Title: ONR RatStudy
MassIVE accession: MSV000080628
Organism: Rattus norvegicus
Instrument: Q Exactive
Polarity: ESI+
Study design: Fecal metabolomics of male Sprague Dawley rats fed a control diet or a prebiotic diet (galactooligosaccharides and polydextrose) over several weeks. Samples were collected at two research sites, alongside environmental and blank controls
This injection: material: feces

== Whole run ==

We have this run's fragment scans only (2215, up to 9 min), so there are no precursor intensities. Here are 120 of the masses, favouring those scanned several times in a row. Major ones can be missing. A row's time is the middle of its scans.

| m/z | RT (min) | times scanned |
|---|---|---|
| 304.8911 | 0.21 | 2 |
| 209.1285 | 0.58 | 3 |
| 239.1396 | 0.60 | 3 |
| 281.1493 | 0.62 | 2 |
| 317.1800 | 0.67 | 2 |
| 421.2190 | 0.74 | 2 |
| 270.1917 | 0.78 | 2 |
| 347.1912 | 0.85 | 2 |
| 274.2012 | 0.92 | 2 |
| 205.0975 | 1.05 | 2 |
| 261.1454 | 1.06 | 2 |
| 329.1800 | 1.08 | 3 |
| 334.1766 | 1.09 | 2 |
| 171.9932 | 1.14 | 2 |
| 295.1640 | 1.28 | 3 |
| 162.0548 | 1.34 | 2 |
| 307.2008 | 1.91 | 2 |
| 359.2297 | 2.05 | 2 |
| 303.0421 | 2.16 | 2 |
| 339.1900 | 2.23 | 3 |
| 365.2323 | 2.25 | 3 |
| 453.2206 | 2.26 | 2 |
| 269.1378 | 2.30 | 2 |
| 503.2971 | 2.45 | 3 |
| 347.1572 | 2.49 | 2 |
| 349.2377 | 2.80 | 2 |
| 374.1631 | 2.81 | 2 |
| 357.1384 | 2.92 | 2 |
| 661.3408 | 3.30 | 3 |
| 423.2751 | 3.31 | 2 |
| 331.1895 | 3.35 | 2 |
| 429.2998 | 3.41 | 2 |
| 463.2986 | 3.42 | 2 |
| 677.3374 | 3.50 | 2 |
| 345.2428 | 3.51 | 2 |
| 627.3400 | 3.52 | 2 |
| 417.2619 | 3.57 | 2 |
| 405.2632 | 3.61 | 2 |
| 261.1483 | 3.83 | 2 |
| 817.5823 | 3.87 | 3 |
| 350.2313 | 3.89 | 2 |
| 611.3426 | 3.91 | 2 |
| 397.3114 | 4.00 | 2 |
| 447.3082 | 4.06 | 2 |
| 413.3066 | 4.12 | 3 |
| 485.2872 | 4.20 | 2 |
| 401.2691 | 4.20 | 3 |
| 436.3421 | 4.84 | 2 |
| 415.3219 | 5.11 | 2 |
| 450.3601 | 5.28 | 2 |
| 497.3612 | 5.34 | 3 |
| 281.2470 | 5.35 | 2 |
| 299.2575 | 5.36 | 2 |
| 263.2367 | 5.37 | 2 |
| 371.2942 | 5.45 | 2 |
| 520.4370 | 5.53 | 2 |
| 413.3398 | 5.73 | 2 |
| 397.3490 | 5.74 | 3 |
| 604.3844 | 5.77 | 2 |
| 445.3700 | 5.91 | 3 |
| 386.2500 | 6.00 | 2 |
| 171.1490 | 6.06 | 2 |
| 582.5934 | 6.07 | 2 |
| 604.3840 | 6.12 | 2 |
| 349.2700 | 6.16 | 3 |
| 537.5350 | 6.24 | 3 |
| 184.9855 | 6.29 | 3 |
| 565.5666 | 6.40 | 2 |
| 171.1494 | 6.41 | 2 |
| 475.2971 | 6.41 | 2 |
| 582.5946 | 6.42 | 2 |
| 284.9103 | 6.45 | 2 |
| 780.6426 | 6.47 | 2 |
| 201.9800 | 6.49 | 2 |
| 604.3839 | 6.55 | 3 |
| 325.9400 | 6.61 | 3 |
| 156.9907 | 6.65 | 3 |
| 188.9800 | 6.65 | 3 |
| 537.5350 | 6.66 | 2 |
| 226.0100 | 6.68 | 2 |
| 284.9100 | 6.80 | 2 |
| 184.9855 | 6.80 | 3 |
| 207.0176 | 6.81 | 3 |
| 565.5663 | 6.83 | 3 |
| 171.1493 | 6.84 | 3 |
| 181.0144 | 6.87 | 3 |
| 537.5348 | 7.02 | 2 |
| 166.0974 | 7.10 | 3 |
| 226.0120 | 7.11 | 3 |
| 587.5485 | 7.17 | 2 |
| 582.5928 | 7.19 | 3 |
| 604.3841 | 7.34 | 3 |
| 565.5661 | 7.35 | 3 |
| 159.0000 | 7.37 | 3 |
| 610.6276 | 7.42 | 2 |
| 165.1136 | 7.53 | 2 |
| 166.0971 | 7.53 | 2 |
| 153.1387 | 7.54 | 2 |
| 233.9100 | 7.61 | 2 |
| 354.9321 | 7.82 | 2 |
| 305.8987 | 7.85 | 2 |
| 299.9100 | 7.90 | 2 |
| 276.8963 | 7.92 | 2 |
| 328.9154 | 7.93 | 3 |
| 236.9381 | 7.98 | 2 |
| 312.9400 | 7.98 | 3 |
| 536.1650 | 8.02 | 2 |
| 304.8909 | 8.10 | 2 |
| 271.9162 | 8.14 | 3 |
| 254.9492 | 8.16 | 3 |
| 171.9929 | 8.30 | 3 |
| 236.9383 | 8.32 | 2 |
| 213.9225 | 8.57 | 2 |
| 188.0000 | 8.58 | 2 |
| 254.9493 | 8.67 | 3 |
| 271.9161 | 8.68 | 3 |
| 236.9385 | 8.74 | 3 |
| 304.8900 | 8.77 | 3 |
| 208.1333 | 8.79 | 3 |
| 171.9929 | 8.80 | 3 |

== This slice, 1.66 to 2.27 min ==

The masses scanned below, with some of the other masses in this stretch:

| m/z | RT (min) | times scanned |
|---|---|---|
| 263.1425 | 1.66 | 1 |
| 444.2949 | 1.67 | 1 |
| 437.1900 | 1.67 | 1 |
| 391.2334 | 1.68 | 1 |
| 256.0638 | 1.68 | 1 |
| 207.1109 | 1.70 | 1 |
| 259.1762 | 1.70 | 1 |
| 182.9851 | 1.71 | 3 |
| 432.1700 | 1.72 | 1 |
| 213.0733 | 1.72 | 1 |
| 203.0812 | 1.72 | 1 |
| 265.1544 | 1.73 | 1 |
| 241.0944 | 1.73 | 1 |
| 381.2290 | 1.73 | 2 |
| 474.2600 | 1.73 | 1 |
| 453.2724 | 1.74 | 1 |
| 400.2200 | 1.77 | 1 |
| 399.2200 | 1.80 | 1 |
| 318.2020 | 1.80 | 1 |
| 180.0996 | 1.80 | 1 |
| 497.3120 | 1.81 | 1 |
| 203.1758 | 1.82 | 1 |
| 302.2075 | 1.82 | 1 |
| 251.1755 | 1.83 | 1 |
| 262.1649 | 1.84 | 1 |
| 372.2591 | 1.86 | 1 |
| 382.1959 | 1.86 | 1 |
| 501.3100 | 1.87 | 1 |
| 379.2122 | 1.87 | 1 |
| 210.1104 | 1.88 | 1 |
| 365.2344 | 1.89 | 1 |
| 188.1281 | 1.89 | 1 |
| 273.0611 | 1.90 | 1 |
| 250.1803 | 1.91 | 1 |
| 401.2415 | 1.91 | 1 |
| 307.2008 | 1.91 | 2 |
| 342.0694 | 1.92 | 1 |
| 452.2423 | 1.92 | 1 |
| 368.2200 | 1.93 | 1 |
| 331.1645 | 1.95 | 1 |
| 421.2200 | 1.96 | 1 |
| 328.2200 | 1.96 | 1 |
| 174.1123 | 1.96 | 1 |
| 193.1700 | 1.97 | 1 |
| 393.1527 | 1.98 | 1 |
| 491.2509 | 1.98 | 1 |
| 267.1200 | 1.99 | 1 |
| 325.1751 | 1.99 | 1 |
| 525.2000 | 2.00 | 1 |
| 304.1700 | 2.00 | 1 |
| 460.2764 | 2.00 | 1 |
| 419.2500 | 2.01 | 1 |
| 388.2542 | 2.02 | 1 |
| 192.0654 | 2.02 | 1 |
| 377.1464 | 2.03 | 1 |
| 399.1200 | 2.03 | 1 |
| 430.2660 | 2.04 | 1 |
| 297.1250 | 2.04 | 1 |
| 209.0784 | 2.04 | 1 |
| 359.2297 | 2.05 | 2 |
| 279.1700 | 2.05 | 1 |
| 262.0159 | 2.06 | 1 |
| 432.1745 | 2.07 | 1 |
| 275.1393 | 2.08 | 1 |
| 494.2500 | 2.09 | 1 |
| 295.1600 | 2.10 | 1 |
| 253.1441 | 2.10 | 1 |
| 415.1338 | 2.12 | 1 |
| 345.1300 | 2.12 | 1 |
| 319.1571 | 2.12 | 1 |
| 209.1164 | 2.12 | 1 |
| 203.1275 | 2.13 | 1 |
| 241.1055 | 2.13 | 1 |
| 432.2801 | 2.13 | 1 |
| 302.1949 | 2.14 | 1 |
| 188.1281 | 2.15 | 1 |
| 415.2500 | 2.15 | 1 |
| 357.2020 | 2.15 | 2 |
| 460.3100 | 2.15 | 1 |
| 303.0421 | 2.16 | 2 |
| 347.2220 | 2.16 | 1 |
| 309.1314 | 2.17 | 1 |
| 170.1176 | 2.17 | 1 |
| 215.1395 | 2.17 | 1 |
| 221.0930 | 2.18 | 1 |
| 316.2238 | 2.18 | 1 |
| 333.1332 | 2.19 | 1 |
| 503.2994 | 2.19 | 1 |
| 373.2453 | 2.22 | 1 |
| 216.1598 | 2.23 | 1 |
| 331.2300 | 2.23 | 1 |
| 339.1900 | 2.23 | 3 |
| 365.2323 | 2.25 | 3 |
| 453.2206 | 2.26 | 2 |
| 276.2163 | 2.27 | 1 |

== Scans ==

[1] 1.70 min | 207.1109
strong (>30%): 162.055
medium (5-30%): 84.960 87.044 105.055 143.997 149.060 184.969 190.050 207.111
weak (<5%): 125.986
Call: Best ion formula, uncertain: C9H16N2NaO2+. This ion alone may not settle the call. Some main peaks are unassigned, so the spectrum may be mixed.

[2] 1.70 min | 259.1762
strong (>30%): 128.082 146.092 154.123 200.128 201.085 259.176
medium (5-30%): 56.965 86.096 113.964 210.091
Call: C11H23N4O3+; most likely C11H22N4O3 as [M+H]+. No structure assigned. This scan alone may not settle the call. Confidence 0.90.
Peak assignments: 86.096 C5H12N+; 128.082 C5H10N3O+; 146.092 C5H12N3O2+; 154.123 C9H16NO+; 200.128 C10H18NO3+ (loss of CH5N3); 259.176 precursor

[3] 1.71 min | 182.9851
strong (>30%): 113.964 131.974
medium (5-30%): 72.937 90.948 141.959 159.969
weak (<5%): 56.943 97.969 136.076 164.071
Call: Likely inorganic or metal-containing ion. Confidence 0.80.

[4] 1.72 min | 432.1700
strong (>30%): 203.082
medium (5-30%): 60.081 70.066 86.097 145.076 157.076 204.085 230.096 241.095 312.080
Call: Candidate ion formulas, none certain: C20H26N5O4S+, score 0.23. Small ions: 157.076 C10H9N2+, 86.097 C5H12N+, 70.066 C4H8N+, 60.081 C3H10N+.

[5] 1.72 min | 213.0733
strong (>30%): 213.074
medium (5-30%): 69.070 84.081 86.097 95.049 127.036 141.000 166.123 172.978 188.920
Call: Small ions: 69.070 C5H9+.

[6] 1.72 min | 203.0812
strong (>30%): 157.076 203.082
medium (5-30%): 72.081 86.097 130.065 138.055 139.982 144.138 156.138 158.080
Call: C11H11N2O2+; most likely C11H10N2O2 as [M+H]+. No structure assigned. Confidence 0.91.
Peak assignments: 130.065 C9H8N+ (loss of C2H3NO2); 138.055 C7H8NO2+ (loss of C4H3N); 157.076 C10H9N2+ (loss of CH2O2); 203.082 precursor

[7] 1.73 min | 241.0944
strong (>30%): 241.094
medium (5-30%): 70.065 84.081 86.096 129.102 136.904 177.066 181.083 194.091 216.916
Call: Best ion formula, uncertain: C12H14N2NaO2+. This ion alone may not settle the call.

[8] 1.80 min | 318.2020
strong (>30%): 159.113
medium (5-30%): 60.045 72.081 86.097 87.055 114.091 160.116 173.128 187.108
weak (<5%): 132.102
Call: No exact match. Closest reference: ValylIsoleucine, CCC(C)C(NC(=O)C(N)C(C)C)C(=O)O ([M+H]+ 231.1703), shifted by +87.0320 (+C3H5NO2). Ion C14H28N3O5+, neutral C14H27N3O5. Treat the relationship as a lead only.
Peak assignments: 72.081 C4H10N+; 86.097 C5H12N+; 132.102 C6H14NO2+; 159.113 C7H15N2O2+; 173.128 C8H17N2O2+

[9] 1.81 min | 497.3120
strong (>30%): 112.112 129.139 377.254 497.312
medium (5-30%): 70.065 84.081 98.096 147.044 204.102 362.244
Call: C28H41N4O4+; most likely C28H40N4O4 as [M+H]+. No structure assigned. Confidence 0.90.
Peak assignments: 70.065 C4H8N+; 84.081 C5H10N+; 98.096 C6H12N+; 112.112 C7H14N+; 129.139 C7H17N2+; 147.044 C9H7O2+; 204.102 C12H14NO2+; 362.244 C20H32N3O3+; 377.254 C20H33N4O3+; 497.312 precursor
Possible structures for C28H40N4O4 [M+H]+ (probability): 0.20 O=C1CC(c2ccc(O)cc2)NCCCNCCCCN(C(=O)CCc2ccc(O)cc2)CCCN1 (in silico); 0.80 not listed

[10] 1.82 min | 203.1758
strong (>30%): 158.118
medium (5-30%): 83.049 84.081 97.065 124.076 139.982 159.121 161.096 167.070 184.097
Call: Ion formula C10H23N2O2+; adduct and structure open. Confidence 0.93.
Peak assignments: 83.049 C5H7O+; 84.081 C5H10N+; 97.065 C6H9O+; 158.118 C8H16NO2+ (loss of C2H7N)

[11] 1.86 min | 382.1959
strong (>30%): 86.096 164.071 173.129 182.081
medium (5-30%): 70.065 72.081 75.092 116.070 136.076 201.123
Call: C18H28N3O6+; most likely C18H27N3O6 as [M+H]+. No structure assigned. Confidence 0.90.
Peak assignments: 70.065 C4H8N+; 72.081 C4H10N+; 75.092 C3H11N2+; 86.096 C5H12N+; 116.070 C5H10NO2+; 136.076 C8H10NO+; 164.071 C9H10NO2+; 173.129 C8H17N2O2+; 182.081 C9H12NO3+; 201.123 C9H17N2O3+
Possible structures for C18H27N3O6 [M+H]+ (probability): 0.05 Ser-Ile-Tyr, CCC(C)C(NC(=O)C(N)CO)C(=O)NC(Cc1ccc(O)cc1)C(=O)O; 0.04 Leu-Ser-Tyr, CC(C)CC(N)C(=O)NC(CO)C(=O)NC(Cc1ccc(O)cc1)C(=O)O; 0.03 Ser-Leu-Tyr, CC(C)CC(NC(=O)C(N)CO)C(=O)NC(Cc1ccc(O)cc1)C(=O)O; 0.03 Ile-Ser-Tyr, CCC(C)C(N)C(=O)NC(CO)C(=O)NC(Cc1ccc(O)cc1)C(=O)O; 0.85 not listed

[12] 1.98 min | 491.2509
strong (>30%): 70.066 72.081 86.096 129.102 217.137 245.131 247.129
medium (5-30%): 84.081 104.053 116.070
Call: Ion formula C21H39N4O7S+; adduct and structure open. Confidence 1.00.
Peak assignments: 70.066 C4H8N+; 72.081 C4H10N+; 84.081 C5H10N+; 86.096 C5H12N+; 104.053 C4H10NS+; 116.070 C5H10NO2+; 129.102 C6H13N2O+; 217.137 C10H21N2OS+; 247.129 C10H19N2O5+

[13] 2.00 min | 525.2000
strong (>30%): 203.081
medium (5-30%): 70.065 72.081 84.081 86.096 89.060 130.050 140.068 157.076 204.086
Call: Small ions: 157.076 C10H9N2+, 130.050 C5H8NO3+, 89.060 C4H9O2+, 86.096 C5H12N+, 84.081 C5H10N+, 72.081 C4H10N+, 70.065 C4H8N+.

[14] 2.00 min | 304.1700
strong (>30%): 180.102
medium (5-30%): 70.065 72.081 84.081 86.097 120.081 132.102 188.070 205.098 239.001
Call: Small ions: 132.102 C6H14NO2+, 120.081 C8H10N+, 86.097 C5H12N+, 84.081 C5H10N+, 72.081 C4H10N+, 70.065 C4H8N+. Possible markers: 86.097 (leucine or isoleucine immonium), 84.081 (lysine or pipecolate immonium).

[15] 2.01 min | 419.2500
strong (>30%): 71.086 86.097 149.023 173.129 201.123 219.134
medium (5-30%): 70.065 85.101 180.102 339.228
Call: C18H35N4O7+; most likely C18H34N4O7 as [M+H]+. No structure assigned. Confidence 0.90.
Peak assignments: 70.065 C4H8N+; 71.086 C5H11+; 85.101 C6H13+; 86.097 C5H12N+; 149.023 C8H5O3+; 173.129 C8H17N2O2+; 180.102 C10H14NO2+; 201.123 C9H17N2O3+; 219.134 C9H19N2O4+

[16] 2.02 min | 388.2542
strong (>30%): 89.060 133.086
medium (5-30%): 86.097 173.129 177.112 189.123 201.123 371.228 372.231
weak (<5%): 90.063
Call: Ion formula C16H38NO9+; adduct and structure open. Confidence 1.00. Likely class: Organooxygen compounds.
Peak assignments: 89.060 C4H9O2+; 133.086 C6H13O3+; 177.112 C8H17O4+; 371.228 C16H35O9+ (loss of NH3)

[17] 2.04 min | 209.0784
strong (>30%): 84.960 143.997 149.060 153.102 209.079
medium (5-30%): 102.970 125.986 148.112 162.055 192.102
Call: Unknown.

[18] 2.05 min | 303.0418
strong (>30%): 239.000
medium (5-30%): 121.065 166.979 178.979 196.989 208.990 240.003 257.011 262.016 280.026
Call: Probably not a sample metabolite as such: iron adduct ion, FeC13H15N2O3+. Confidence 0.80.

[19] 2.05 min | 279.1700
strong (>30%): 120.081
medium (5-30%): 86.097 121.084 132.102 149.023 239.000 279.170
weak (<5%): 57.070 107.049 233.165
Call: Tentative: H-Phe-Leu-OH (C15H22N2O3, [M+H]+), CC(C)CC(NC(=O)C(N)Cc1ccccc1)C(=O)O, or a close isomer. Ambiguous: Phenylalanylisoleucine (CCC(C)C(NC(=O)C(N)Cc1ccccc1)C(=O)O) fits too.
Peak assignments: 86.097 C5H12N+; 120.081 C8H10N+; 132.102 C6H14NO2+; 233.165 C14H21N2O+ (loss of CH2O2); 279.170 precursor

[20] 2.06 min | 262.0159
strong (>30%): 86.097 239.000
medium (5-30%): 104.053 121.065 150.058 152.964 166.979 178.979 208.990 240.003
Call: Probably not a sample metabolite as such: iron adduct ion, FeC11H12NO3+. Confidence 0.80.

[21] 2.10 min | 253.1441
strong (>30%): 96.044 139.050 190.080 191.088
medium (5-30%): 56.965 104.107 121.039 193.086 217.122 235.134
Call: Precursor loses H2O to 235.134, 2 H2O to 217.122. Small ions: 104.107 C5H14NO+. Possible markers: 104.107 (choline).

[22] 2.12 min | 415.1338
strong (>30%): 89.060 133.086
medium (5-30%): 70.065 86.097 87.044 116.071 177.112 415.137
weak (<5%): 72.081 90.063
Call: Best ion formula, uncertain: C20H24NaO8+. This scan alone may not settle the call. Confidence 0.73.
Peak assignments: 87.044 C4H7O2+; 89.060 C4H9O2+; 133.086 C6H13O3+; 177.112 C8H17O4+; 415.137 precursor

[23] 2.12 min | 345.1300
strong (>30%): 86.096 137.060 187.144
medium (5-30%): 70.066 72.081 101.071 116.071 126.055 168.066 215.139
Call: Candidate ion formulas, none certain: C14H21N2O8+, score 0.19. Small ions: 116.071 C5H10NO2+, 101.071 C4H9N2O+, 86.096 C5H12N+, 72.081 C4H10N+, 70.066 C4H8N+. Possible markers: 86.096 (leucine or isoleucine immonium).

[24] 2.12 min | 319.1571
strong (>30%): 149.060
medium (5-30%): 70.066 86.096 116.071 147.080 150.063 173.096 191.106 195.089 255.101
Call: Small ions: 116.071 C5H10NO2+, 86.096 C5H12N+, 70.066 C4H8N+.

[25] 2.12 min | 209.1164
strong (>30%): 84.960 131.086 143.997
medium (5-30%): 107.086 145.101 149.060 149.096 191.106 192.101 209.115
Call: Ion formula C12H17O3+; adduct and structure open.

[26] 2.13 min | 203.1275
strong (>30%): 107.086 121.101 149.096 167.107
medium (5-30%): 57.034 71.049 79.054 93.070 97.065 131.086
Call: Precursor loses 2 H2O to 167.107, 3 H2O to 149.096. Small ions: 71.049 C4H7O+, 57.034 C3H5O+.

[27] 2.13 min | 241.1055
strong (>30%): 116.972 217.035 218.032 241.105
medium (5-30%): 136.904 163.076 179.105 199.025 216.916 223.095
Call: Precursor loses H2O to 223.095.

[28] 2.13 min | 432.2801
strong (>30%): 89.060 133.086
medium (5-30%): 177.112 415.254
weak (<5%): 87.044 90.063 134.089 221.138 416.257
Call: Likely Nonaethylene glycol, OCCOCCOCCOCCOCCOCCOCCOCCOCCO (C18H38O10, [M+NH4]+). Confidence 0.88. Likely class: Organooxygen compounds.
Peak assignments: 87.044 C4H7O2+; 89.060 C4H9O2+ (*CCOCCO); 133.086 C6H13O3+ (*CCOCCOCCO); 177.112 C8H17O4+ (*CCOCCOCCOCCO); 415.254 C18H39O10+ (loss of NH3)
Possible structures for C18H38O10 [M+NH4]+ (probability): 0.88 Nonaethylene glycol, OCCOCCOCCOCCOCCOCCOCCOCCOCCO; 0.12 not listed

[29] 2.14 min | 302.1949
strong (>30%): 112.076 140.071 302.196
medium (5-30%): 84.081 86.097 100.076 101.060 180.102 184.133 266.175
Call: C15H28NO5+; most likely C15H27NO5 as [M+H]+. No structure assigned. This scan alone may not settle the call. Confidence 0.78.
Peak assignments: 84.081 C5H10N+; 86.097 C5H12N+; 100.076 C5H10NO+; 101.060 C5H9O2+; 112.076 C6H10NO+; 140.071 C7H10NO2+; 184.133 C10H18NO2+; 266.175 C15H24NO3+ (loss of 2 H2O); 302.196 precursor

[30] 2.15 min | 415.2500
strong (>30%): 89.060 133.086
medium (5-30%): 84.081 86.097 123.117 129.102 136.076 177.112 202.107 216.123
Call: Small ions: 123.117 C9H15+, 89.060 C4H9O2+, 86.097 C5H12N+, 84.081 C5H10N+. Possible markers: 89.060 (polyethylene glycol unit), 86.097 (leucine or isoleucine immonium).

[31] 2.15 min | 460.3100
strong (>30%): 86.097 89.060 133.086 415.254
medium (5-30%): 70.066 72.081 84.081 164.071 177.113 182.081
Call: Best ion formula, uncertain: C20H46NO10+. Confidence 0.83. Likely class: Organooxygen compounds. This scan alone may not settle the call.
Peak assignments: 89.060 C4H9O2+; 133.086 C6H13O3+; 164.071 C9H10NO2+; 177.113 C8H17O4+; 182.081 C9H12NO3+; 415.254 C18H39O10+ (loss of C2H7N)

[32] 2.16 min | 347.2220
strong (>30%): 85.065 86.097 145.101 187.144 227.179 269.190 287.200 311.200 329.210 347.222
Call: Precursor loses H2O to 329.210, 2 H2O to 311.200, C2H4O2 to 287.200. Small ions: 145.101 C11H13+, 86.097 C5H12N+. Possible markers: 86.097 (leucine or isoleucine immonium).

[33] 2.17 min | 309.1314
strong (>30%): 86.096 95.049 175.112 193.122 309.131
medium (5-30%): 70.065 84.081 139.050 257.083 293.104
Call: Small ions: 139.050 C6H7N2O2+, 86.096 C5H12N+, 84.081 C5H10N+, 70.065 C4H8N+. Possible markers: 86.096 (leucine or isoleucine immonium), 84.081 (lysine or pipecolate immonium), 70.065 (proline immonium).

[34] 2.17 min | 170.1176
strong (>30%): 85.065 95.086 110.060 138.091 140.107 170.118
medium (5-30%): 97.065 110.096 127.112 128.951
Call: C9H16NO2+; most likely C9H15NO2 as [M+H]+. No structure assigned. Confidence 0.83.
Peak assignments: 85.065 C5H9O+ (loss of C4H7NO); 95.086 C7H11+ (loss of C2H5NO2); 97.065 C6H9O+ (loss of C3H7NO); 110.060 C6H8NO+ (loss of C3H8O); 110.096 C7H12N+ (loss of C2H4O2); 127.112 C8H15O+ (loss of HNCO); 138.091 C8H12NO+ (loss of CH4O); 140.107 C8H14NO+ (loss of CH2O); 170.118 precursor

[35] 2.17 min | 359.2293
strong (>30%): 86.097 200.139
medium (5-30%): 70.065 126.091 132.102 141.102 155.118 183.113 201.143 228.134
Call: Tentatively Asn-Leu-Ile, CCC(C)C(NC(=O)C(CC(C)C)NC(=O)C(N)CC(N)=O)C(=O)O or a related isomer (C16H30N4O5, [M+H]+). Confidence 0.52. Likely class: Polypeptides.
Peak assignments: 70.065 C4H8N+; 86.097 C5H12N+; 126.091 C7H12NO+; 132.102 C6H14NO2+; 141.102 C7H13N2O+; 155.118 C8H15N2O+; 183.113 C9H15N2O2+; 200.139 C9H18N3O2+; 228.134 C10H18N3O3+

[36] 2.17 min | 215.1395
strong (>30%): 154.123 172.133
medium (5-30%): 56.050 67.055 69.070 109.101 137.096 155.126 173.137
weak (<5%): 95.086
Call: Likely Dethiobiotin, CC1NC(=O)NC1CCCCCC(=O)O (C10H18N2O3, [M+H]+). Confidence 0.78.
Peak assignments: 56.050 C3H6N+; 67.055 C5H7+; 69.070 C5H9+; 95.086 C7H11+; 109.101 C8H13+; 137.096 C9H13O+ (loss of CH6N2O2); 154.123 C9H16NO+ (loss of CH3NO2); 172.133 C9H18NO2+ (loss of HNCO)
Possible structures for C10H18N2O3 [M+H]+ (probability): 0.78 Dethiobiotin, CC1NC(=O)NC1CCCCCC(=O)O; 0.22 not listed

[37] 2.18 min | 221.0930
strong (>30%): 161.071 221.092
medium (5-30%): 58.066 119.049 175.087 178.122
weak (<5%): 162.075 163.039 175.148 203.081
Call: C11H13N2O3+; most likely C11H12N2O3 as [M+H]+. No structure assigned. Confidence 0.82.
Peak assignments: 58.066 C3H8N+; 119.049 C8H7O+; 161.071 C9H9N2O+ (loss of C2H4O2); 163.039 C9H7O3+ (loss of C2H6N2); 175.087 C10H11N2O+ (loss of CH2O2); 203.081 C11H11N2O2+ (loss of H2O); 221.092 precursor

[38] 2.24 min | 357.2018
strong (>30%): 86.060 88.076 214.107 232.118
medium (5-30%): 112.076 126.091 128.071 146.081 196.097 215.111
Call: Best ion formula, uncertain: C17H29N2O6+. This ion alone may not settle the call. Confidence 0.73.
Peak assignments: 86.060 C4H8NO+; 88.076 C4H10NO+; 112.076 C6H10NO+; 126.091 C7H12NO+; 128.071 C6H10NO2+; 146.081 C6H12NO3+; 196.097 C10H14NO3+; 214.107 C10H16NO4+; 232.118 C10H18NO5+

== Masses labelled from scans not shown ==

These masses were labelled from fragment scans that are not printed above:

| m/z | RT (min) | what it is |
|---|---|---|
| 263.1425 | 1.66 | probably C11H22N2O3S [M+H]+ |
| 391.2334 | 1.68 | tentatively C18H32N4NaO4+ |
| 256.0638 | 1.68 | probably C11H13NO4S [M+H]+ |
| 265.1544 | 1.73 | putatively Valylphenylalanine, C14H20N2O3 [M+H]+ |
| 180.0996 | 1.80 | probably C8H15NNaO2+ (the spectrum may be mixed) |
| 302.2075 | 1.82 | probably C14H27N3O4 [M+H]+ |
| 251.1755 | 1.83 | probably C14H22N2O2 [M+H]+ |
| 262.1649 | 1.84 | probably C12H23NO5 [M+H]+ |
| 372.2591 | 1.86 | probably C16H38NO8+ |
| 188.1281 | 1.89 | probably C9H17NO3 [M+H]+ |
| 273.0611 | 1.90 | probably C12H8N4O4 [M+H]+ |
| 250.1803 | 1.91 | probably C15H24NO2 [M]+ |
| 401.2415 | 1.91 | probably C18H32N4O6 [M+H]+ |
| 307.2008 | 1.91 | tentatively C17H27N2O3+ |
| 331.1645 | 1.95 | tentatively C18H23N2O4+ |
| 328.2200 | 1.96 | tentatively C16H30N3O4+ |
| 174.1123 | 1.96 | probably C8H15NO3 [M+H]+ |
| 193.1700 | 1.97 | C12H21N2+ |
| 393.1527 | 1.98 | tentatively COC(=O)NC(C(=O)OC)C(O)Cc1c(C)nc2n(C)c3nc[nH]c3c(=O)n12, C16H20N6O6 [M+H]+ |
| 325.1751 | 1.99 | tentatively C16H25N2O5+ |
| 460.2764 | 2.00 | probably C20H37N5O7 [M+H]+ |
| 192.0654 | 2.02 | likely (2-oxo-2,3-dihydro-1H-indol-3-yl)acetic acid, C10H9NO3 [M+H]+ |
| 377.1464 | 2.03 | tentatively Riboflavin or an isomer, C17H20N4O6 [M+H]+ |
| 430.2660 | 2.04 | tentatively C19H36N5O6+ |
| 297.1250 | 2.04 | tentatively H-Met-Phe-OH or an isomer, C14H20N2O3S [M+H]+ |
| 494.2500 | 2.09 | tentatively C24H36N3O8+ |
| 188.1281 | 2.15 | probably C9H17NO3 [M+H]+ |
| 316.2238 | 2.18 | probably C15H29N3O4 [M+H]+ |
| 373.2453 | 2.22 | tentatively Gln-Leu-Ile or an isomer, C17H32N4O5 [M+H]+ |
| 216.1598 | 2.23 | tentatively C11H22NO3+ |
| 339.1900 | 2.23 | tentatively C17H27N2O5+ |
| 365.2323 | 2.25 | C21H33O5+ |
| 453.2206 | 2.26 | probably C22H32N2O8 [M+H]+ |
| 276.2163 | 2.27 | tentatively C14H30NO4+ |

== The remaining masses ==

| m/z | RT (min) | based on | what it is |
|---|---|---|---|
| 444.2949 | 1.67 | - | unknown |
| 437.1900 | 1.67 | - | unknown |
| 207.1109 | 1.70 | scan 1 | tentatively C9H16N2NaO2+ (the spectrum may be mixed) |
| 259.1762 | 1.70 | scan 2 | probably C11H22N4O3 [M+H]+ |
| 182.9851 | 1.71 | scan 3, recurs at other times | probably an inorganic or metal-containing ion (perhaps background, or a peak's tail) |
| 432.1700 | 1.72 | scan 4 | unknown |
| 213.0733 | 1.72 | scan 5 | unknown |
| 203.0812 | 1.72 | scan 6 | probably C11H10N2O2 [M+H]+ |
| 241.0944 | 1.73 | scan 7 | tentatively C12H14N2NaO2+ |
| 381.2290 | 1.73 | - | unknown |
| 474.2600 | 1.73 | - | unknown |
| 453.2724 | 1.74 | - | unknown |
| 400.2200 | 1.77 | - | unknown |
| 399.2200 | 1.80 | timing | probably [M+NH4]+ of the molecule that gives 382.1959 (C18H27N3O6) |
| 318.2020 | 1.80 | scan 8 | probably C14H27N3O5 [M+H]+ |
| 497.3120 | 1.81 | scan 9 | probably C28H40N4O4 [M+H]+ |
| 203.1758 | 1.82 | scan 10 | C10H23N2O2+ |
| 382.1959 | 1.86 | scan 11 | probably C18H27N3O6 [M+H]+ |
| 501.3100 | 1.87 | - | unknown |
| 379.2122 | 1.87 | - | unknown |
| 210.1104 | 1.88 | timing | probably [M+Na]+ of the molecule that gives 188.1281 (C9H17NO3) |
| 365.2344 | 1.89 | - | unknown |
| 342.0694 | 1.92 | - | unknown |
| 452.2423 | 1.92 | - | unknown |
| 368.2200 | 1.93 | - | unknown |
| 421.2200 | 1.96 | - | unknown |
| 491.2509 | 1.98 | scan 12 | C21H39N4O7S+ |
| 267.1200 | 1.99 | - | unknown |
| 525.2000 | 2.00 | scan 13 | unknown |
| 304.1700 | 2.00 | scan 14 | unknown |
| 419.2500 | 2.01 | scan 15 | probably C18H34N4O7 [M+H]+ |
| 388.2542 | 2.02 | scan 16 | C16H38NO9+ |
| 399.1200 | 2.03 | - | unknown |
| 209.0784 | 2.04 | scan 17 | unknown |
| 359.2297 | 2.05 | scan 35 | tentatively Asn-Leu-Ile or an isomer, C16H30N4O5 [M+H]+ |
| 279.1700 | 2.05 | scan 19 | tentatively H-Phe-Leu-OH or an isomer, C15H22N2O3 [M+H]+ |
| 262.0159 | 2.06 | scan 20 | probably an iron adduct ion |
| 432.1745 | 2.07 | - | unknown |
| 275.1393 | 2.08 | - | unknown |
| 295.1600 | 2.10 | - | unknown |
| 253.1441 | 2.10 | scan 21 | unknown |
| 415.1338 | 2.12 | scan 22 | tentatively C20H24NaO8+ |
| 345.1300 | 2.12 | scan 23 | unknown |
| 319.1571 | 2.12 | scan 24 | unknown |
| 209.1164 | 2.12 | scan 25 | probably C12H17O3+ |
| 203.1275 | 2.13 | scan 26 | unknown |
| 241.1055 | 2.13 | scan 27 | unknown |
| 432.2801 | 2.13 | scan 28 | likely Nonaethylene glycol, C18H38O10 [M+NH4]+, usually a lab contaminant |
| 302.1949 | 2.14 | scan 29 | probably C15H27NO5 [M+H]+ |
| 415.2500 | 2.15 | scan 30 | unknown |
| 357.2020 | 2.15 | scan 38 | tentatively C17H29N2O6+ |
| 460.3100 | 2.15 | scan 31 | tentatively C20H46NO10+ |
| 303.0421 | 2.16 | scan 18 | probably an iron adduct ion |
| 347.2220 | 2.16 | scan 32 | unknown |
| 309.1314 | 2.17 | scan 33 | unknown |
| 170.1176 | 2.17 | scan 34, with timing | probably [M+H-H2O]+ of the molecule that gives 188.1281 (C9H17NO3) |
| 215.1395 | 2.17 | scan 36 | likely Dethiobiotin, C10H18N2O3 [M+H]+ |
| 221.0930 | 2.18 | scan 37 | probably C11H12N2O3 [M+H]+ |
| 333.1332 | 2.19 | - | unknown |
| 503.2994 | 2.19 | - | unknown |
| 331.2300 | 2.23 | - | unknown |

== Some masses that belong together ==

- At 1.86 min, 2 masses probably come from one molecule, C18H27N3O6: 382.1959 [M+H]+ and 399.2200 [M+NH4]+.
- At 1.89 min, 2 masses probably come from one molecule, C9H17NO3: 188.1281 [M+H]+ and 210.1104 [M+Na]+.
- At 2.15 min, 2 masses probably come from one molecule, C9H17NO3: 188.1281 [M+H]+ and 170.1176 [M+H-H2O]+.